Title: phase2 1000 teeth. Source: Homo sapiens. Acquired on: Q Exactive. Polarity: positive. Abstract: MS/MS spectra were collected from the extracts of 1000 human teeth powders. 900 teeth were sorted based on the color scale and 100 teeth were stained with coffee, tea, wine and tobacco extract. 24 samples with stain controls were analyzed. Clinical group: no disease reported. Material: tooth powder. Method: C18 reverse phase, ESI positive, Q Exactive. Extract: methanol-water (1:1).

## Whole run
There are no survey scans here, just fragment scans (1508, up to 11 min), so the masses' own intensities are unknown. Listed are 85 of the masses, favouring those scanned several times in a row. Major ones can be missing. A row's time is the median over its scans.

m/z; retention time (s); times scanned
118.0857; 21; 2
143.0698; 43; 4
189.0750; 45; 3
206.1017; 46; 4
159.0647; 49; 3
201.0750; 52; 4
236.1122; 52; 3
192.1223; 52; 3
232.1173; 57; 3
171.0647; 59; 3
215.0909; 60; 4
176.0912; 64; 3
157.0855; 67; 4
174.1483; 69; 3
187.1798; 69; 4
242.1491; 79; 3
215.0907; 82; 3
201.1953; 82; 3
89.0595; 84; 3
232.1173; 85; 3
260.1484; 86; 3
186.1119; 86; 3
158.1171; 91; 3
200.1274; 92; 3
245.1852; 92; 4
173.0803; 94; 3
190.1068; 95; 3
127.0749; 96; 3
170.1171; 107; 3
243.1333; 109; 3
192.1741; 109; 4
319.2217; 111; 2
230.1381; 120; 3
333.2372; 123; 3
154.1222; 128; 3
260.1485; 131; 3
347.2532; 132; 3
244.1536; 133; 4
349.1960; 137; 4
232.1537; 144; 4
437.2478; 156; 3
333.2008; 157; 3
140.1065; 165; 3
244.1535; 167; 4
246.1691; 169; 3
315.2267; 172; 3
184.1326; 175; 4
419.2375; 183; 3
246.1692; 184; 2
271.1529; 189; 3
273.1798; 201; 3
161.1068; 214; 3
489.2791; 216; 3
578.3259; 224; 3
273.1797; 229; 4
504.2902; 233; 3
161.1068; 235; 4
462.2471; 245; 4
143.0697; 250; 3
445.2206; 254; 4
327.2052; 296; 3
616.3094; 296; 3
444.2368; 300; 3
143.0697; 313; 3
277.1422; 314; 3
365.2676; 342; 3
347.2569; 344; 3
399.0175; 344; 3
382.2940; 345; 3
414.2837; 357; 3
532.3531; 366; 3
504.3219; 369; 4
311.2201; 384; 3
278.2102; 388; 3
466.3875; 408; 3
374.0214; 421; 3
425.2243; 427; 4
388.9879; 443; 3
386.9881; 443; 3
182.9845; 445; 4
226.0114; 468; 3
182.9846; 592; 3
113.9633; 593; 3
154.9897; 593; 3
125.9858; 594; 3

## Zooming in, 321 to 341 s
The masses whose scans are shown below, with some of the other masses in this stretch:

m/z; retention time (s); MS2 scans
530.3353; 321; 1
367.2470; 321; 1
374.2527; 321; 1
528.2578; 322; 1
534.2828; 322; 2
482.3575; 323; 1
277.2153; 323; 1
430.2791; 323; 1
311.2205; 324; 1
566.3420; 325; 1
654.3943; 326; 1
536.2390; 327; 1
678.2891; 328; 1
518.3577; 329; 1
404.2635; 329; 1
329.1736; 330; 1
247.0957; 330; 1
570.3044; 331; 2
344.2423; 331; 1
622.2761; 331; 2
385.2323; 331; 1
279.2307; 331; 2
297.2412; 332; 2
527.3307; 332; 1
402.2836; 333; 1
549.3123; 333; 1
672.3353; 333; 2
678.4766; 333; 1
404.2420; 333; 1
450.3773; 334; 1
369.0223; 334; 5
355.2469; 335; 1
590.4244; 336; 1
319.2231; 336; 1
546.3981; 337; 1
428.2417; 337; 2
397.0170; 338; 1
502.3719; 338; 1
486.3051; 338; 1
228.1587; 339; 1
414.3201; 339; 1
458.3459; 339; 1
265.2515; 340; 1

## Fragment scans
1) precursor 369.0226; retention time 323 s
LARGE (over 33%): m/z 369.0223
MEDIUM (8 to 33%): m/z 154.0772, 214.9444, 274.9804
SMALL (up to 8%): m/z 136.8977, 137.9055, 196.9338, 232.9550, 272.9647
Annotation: Likely inorganic or metal-containing ion. Confidence 0.80.

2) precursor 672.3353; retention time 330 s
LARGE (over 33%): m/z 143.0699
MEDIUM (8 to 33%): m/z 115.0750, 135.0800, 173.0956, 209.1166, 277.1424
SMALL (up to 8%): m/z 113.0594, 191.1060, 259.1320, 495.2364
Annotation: Candidate ion formulas, none certain: C36H50NO11+, score 0.69. Assuming C36H50NO11+: assigned ions: 495.2364 C29H35O7+, 277.1424 C16H21O4+, 259.1320 C16H19O3+, 209.1166 C12H17O3+, 191.1060 C12H15O2+, 173.0956 C12H13O+, 143.0699 C7H11O3+, 135.0800 C9H11O+, 115.0750 C6H11O2+, 113.0594 C6H9O2+.

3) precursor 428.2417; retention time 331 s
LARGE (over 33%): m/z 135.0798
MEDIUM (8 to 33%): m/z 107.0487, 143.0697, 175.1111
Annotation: The ion is C25H34NO5+. Confidence 0.99. Likely class: Benzene and substituted derivatives.
Peak assignments: 175.1111 C12H15O+; 143.0697 C7H11O3+; 135.0798 C9H11O+; 107.0487 C7H7O+

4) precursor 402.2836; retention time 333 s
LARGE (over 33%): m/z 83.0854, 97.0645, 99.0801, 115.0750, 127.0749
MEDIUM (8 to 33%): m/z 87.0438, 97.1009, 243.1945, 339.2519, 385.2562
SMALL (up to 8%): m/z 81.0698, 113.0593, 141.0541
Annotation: Best ion formula, uncertain: C21H40NO6+. Confidence 0.81.
Peak assignments: 385.2562 C21H37O6+; 339.2519 C20H35O4+; 243.1945 C14H27O3+; 141.0541 C7H9O3+; 127.0749 C7H11O2+; 115.0750 C6H11O2+; 113.0593 C6H9O2+; 99.0801 C6H11O+; 97.1009 C7H13+; 97.0645 C6H9O+; 87.0438 C4H7O2+; 83.0854 C6H11+; 81.0698 C6H9+

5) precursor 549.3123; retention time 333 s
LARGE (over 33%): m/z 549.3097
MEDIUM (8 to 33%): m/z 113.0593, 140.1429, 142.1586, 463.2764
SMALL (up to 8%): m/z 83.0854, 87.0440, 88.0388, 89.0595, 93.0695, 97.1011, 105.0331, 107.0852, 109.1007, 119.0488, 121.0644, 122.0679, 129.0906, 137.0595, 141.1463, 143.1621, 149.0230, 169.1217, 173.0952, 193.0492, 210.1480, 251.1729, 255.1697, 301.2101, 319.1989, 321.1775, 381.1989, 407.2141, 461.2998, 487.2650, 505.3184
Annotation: Low-mass fragments fit 169.1217 C10H17O2+, 142.1586 C9H20N+, 140.1429 C9H18N+, 137.0595 C8H9O2+, 129.0906 C7H13O2+, 121.0644 C8H9O+, 113.0593 C6H9O2+, 109.1007 C8H13+, 107.0852 C8H11+, 97.1011 C7H13+, 93.0695 C7H9+, 89.0595 C4H9O2+, 88.0388 C3H6NO2+, 87.0440 C4H7O2+, 83.0854 C6H11+.

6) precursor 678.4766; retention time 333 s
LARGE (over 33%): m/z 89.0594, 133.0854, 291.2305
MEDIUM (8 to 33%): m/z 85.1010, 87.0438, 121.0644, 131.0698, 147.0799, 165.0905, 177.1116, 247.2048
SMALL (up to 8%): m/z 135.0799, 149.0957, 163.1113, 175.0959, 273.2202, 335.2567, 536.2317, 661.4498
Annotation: Tentatively CCCCCCCCCc1ccc(OCCOCCOCCOCCOCCOCCOCCOCCOCCOCCO)cc1 or a related isomer (C35H64O11, [M+NH4]+). Confidence 0.52. Likely class: Phenol ethers.
Candidates for C35H64O11 [M+NH4]+, with the chance of each: CCCCCCCCCc1ccc(OCCOCCOCCOCCOCCOCCOCCOCCOCCOCCO)cc1, p=0.18; CCCCCCC(C)(C)c1ccc(OCCOCCOCCOCCOCCOCCOCCOCCOCCOCCO)cc1, p=0.14; CC(C)CC(C)CC(C)c1ccc(OCCOCCOCCOCCOCCOCCOCCOCCOCCOCCO)cc1, p=0.06; none of these, p=0.62
Peak assignments: 661.4498 C35H65O11+; 335.2567 C21H35O3+; 291.2305 C19H31O2+; 273.2202 C19H29O+; 247.2048 C17H27O+; 177.1116 C8H17O4+; 175.0959 C8H15O4+; 165.0905 C10H13O2+; 163.1113 C11H15O+; 149.0957 C10H13O+; 147.0799 C10H11O+; 135.0799 C9H11O+; 133.0854 C6H13O3+; 131.0698 C6H11O3+; 121.0644 C8H9O+; 89.0594 C4H9O2+; 87.0438 C4H7O2+; 85.1010 C6H13+

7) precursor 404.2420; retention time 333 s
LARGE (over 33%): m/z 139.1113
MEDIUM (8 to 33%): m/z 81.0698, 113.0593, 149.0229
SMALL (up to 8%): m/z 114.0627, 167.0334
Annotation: Likely formula C23H30O5 ([M+NH4]+, ion C23H34NO5+). Confidence 0.89. Likely class: Benzene and substituted derivatives.
Peak assignments: 167.0334 C8H7O4+; 149.0229 C8H5O3+; 139.1113 C9H15O+; 113.0593 C6H9O2+; 81.0698 C6H9+

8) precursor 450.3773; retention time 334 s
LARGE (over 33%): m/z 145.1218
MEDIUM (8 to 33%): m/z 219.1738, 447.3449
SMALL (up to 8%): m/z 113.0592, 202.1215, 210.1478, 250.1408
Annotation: Best ion formula, uncertain: C24H52NO6+. This scan alone may not settle the call. Confidence 0.87.
Peak assignments: 219.1738 C15H23O+; 210.1478 C12H20NO2+; 145.1218 C8H17O2+; 113.0592 C6H9O2+

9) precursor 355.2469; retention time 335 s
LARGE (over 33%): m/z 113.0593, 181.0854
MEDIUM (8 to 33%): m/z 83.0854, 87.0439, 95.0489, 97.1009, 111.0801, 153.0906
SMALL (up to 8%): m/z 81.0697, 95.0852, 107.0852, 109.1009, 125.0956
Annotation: Likely formula C20H34O5 ([M+H]+, ion C20H35O5+). Confidence 0.91.
Peak assignments: 181.0854 C10H13O3+; 153.0906 C9H13O2+; 125.0956 C8H13O+; 113.0593 C6H9O2+; 111.0801 C7H11O+; 109.1009 C8H13+; 107.0852 C8H11+; 97.1009 C7H13+; 95.0852 C7H11+; 95.0489 C6H7O+; 87.0439 C4H7O2+; 83.0854 C6H11+; 81.0697 C6H9+

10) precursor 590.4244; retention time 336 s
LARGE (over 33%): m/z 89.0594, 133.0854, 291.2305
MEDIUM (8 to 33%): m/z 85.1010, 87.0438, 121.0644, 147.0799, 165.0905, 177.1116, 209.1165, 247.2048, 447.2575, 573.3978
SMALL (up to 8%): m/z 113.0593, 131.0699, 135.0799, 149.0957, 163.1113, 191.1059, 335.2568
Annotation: Tentatively CCCCCCCCCc1ccc(OCCOCCOCCOCCOCCOCCOCCOCCO)cc1 or a related isomer (C31H56O9, [M+NH4]+). Confidence 0.52. Likely class: Phenol ethers.
Candidates for C31H56O9 [M+NH4]+, with the chance of each: CCCCCCCCCc1ccc(OCCOCCOCCOCCOCCOCCOCCOCCO)cc1, p=0.30; CCCCCCC(C)(C)c1ccc(OCCOCCOCCOCCOCCOCCOCCOCCO)cc1, p=0.20; none of these, p=0.50
Peak assignments: 573.3978 C31H57O9+; 447.2575 C22H39O9+; 291.2305 C19H31O2+; 247.2048 C17H27O+; 209.1165 C12H17O3+; 191.1059 C12H15O2+; 165.0905 C10H13O2+; 163.1113 C11H15O+; 149.0957 C10H13O+; 147.0799 C10H11O+; 135.0799 C9H11O+; 131.0699 C6H11O3+; 121.0644 C8H9O+; 113.0593 C6H9O2+; 87.0438 C4H7O2+; 85.1010 C6H13+

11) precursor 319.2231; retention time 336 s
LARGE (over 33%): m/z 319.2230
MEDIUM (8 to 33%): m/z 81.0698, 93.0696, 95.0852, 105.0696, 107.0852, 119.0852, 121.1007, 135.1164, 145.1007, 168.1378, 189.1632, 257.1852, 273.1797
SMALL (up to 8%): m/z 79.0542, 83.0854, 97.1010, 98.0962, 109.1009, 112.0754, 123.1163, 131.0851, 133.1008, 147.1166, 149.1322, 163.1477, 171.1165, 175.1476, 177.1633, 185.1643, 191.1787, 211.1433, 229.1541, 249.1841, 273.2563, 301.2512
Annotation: The ion is C18H32NaO3+. This ion alone may not settle the call. Confidence 0.95.
Peak assignments: 319.2230 C18H32NaO3+ (precursor); 249.1841 C16H25O2+; 191.1787 C14H23+; 189.1632 C14H21+; 177.1633 C13H21+; 175.1476 C13H19+; 171.1165 C13H15+; 163.1477 C12H19+; 149.1322 C11H17+; 147.1166 C11H15+; 145.1007 C11H13+; 135.1164 C10H15+; 133.1008 C10H13+; 131.0851 C10H11+; 123.1163 C9H15+; 121.1007 C9H13+; 119.0852 C9H11+; 109.1009 C8H13+; 107.0852 C8H11+; 105.0696 C8H9+; 97.1010 C7H13+; 95.0852 C7H11+; 93.0696 C7H9+; 83.0854 C6H11+; 81.0698 C6H9+; 79.0542 C6H7+

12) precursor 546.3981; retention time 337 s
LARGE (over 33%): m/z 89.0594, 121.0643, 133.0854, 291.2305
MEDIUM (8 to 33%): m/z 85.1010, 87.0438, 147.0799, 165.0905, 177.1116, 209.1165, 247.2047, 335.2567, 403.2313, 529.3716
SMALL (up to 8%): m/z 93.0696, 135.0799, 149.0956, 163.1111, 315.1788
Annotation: Tentatively CCCCCCCCCc1ccc(OCCOCCOCCOCCOCCOCCOCCO)cc1 or a related isomer (C29H52O8, [M+NH4]+). Confidence 0.52. Likely class: Benzene and substituted derivatives.
Candidates for C29H52O8 [M+NH4]+, with the chance of each: CCCCCCCCCc1ccc(OCCOCCOCCOCCOCCOCCOCCO)cc1, p=0.22; CCCCCCC(C)(C)c1ccc(OCCOCCOCCOCCOCCOCCOCCO)cc1, p=0.18; none of these, p=0.60
Peak assignments: 529.3716 C29H53O8+; 403.2313 C20H35O8+; 315.1788 C16H27O6+; 291.2305 C19H31O2+; 247.2047 C17H27O+; 209.1165 C12H17O3+; 165.0905 C10H13O2+; 163.1111 C11H15O+; 149.0956 C10H13O+; 147.0799 C10H11O+; 135.0799 C9H11O+; 121.0643 C8H9O+; 93.0696 C7H9+; 87.0438 C4H7O2+; 85.1010 C6H13+

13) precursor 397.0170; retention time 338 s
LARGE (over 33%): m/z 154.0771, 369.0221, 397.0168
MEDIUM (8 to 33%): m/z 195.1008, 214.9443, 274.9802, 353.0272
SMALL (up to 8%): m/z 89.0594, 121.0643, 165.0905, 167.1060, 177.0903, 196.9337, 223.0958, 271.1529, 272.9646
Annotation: Mass differences fit CO to 369.0221, CO2 to 353.0272. Low-mass fragments fit 121.0643 C8H9O+.

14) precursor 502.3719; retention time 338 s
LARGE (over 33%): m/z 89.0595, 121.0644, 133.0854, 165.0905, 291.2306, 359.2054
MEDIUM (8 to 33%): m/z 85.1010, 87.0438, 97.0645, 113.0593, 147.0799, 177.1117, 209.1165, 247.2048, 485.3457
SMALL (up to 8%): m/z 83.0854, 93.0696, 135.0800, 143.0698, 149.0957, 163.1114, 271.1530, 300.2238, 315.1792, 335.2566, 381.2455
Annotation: Likely formula C27H48O7 ([M+NH4]+, ion C27H52NO7+). Confidence 0.99. Likely class: Benzene and substituted derivatives.
Candidates for C27H48O7 [M+NH4]+, with the chance of each: CCCCCCC(C)(C)c1ccc(OCCOCCOCCOCCOCCOCCO)cc1, p=0.21; CCCCCCCCCc1ccc(OCCOCCOCCOCCOCCOCCO)cc1, p=0.14; none of these, p=0.65
Peak assignments: 485.3457 C27H49O7+; 359.2054 C18H31O7+; 315.1792 C16H27O6+; 271.1530 C14H23O5+; 247.2048 C17H27O+; 209.1165 C12H17O3+; 165.0905 C10H13O2+; 163.1114 C11H15O+; 149.0957 C10H13O+; 147.0799 C10H11O+; 143.0698 C7H11O3+; 135.0800 C9H11O+; 121.0644 C8H9O+; 113.0593 C6H9O2+; 97.0645 C6H9O+; 93.0696 C7H9+; 87.0438 C4H7O2+; 85.1010 C6H13+; 83.0854 C6H11+

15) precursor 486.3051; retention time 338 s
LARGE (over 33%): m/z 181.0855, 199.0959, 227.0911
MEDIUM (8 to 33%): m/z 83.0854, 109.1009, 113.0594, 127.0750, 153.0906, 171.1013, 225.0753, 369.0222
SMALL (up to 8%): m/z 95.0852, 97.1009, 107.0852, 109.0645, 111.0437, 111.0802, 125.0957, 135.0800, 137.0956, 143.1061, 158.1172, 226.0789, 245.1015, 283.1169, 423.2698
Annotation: Low-mass fragments fit 171.1013 C9H15O3+, 158.1172 C8H16NO2+, 153.0906 C9H13O2+, 143.1061 C8H15O2+, 127.0750 C7H11O2+, 125.0957 C8H13O+, 113.0594 C6H9O2+, 111.0802 C7H11O+, 111.0437 C6H7O2+, 109.1009 C8H13+, 107.0852 C8H11+, 97.1009 C7H13+, 83.0854 C6H11+. Candidate ion formulas, none certain: C25H44NO8+, score 0.42.

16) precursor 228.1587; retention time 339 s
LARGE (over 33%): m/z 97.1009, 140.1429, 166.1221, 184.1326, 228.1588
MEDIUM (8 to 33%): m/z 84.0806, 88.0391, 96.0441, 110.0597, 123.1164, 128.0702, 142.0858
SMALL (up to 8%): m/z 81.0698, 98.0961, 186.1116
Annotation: The ion is C12H22NO3+. Confidence 0.99.
Peak assignments: 228.1588 C12H22NO3+ (precursor); 186.1116 C9H16NO3+; 184.1326 C10H18NO2+; 166.1221 C10H16NO+; 142.0858 C7H12NO2+; 140.1429 C9H18N+; 128.0702 C6H10NO2+; 123.1164 C9H15+; 110.0597 C6H8NO+; 98.0961 C6H12N+; 97.1009 C7H13+; 96.0441 C5H6NO+; 88.0391 C3H6NO2+; 84.0806 C5H10N+; 81.0698 C6H9+

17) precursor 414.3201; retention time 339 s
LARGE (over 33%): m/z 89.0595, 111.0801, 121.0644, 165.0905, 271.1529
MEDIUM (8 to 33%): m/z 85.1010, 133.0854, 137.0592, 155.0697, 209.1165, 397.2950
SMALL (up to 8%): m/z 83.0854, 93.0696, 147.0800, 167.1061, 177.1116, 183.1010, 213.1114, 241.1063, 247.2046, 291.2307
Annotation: Likely formula C23H40O5 ([M+NH4]+, ion C23H44NO5+). Confidence 0.96.
Peak assignments: 397.2950 C23H41O5+; 271.1529 C14H23O5+; 213.1114 C11H17O4+; 209.1165 C12H17O3+; 183.1010 C10H15O3+; 167.1061 C10H15O2+; 165.0905 C10H13O2+; 155.0697 C8H11O3+; 147.0800 C10H11O+; 137.0592 C8H9O2+; 121.0644 C8H9O+; 111.0801 C7H11O+; 93.0696 C7H9+; 85.1010 C6H13+; 83.0854 C6H11+

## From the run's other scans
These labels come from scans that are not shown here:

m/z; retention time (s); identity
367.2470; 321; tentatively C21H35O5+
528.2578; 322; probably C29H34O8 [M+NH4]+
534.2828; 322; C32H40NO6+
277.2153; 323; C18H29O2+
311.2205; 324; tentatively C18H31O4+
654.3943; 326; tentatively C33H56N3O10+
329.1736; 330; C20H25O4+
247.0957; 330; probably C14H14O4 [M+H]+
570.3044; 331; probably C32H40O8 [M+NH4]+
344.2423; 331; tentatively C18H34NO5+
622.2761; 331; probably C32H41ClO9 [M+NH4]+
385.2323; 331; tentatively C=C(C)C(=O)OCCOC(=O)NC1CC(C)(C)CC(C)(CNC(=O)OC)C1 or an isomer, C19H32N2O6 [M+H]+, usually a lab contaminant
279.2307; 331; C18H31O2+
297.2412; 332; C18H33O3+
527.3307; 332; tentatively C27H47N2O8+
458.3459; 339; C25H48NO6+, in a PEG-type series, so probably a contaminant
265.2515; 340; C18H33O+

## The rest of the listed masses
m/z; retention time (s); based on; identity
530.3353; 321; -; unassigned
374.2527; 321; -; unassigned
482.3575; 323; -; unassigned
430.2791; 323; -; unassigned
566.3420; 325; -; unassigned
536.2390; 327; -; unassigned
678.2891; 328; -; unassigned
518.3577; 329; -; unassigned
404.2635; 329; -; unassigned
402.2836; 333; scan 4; tentatively C21H40NO6+
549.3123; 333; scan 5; unassigned
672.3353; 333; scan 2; unassigned
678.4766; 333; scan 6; tentatively CCCCCCCCCc1ccc(OCCOCCOCCOCCOCCOCCOCCOCCOCCOCCO)cc1 or an isomer, C35H64O11 [M+NH4]+, usually a lab contaminant
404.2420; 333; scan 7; probably C23H30O5 [M+NH4]+
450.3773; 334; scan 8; tentatively C24H52NO6+
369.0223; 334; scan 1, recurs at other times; probably an inorganic or metal-containing ion (perhaps background, or a peak's tail)
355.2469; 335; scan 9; probably C20H34O5 [M+H]+
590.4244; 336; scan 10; tentatively CCCCCCCCCc1ccc(OCCOCCOCCOCCOCCOCCOCCOCCO)cc1 or an isomer, C31H56O9 [M+NH4]+, usually a lab contaminant
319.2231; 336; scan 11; probably C18H32NaO3+
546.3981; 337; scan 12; tentatively CCCCCCCCCc1ccc(OCCOCCOCCOCCOCCOCCOCCO)cc1 or an isomer, C29H52O8 [M+NH4]+, usually a lab contaminant
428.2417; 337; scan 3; C25H34NO5+
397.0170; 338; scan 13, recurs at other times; unassigned (perhaps background, or a peak's tail)
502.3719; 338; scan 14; probably C27H48O7 [M+NH4]+, in a PEG-type series, so probably a contaminant
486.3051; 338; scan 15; unassigned
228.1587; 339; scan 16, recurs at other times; C12H22NO3+ (perhaps background, or a peak's tail)
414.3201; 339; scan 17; probably C23H40O5 [M+NH4]+, in a PEG-type series, so probably a contaminant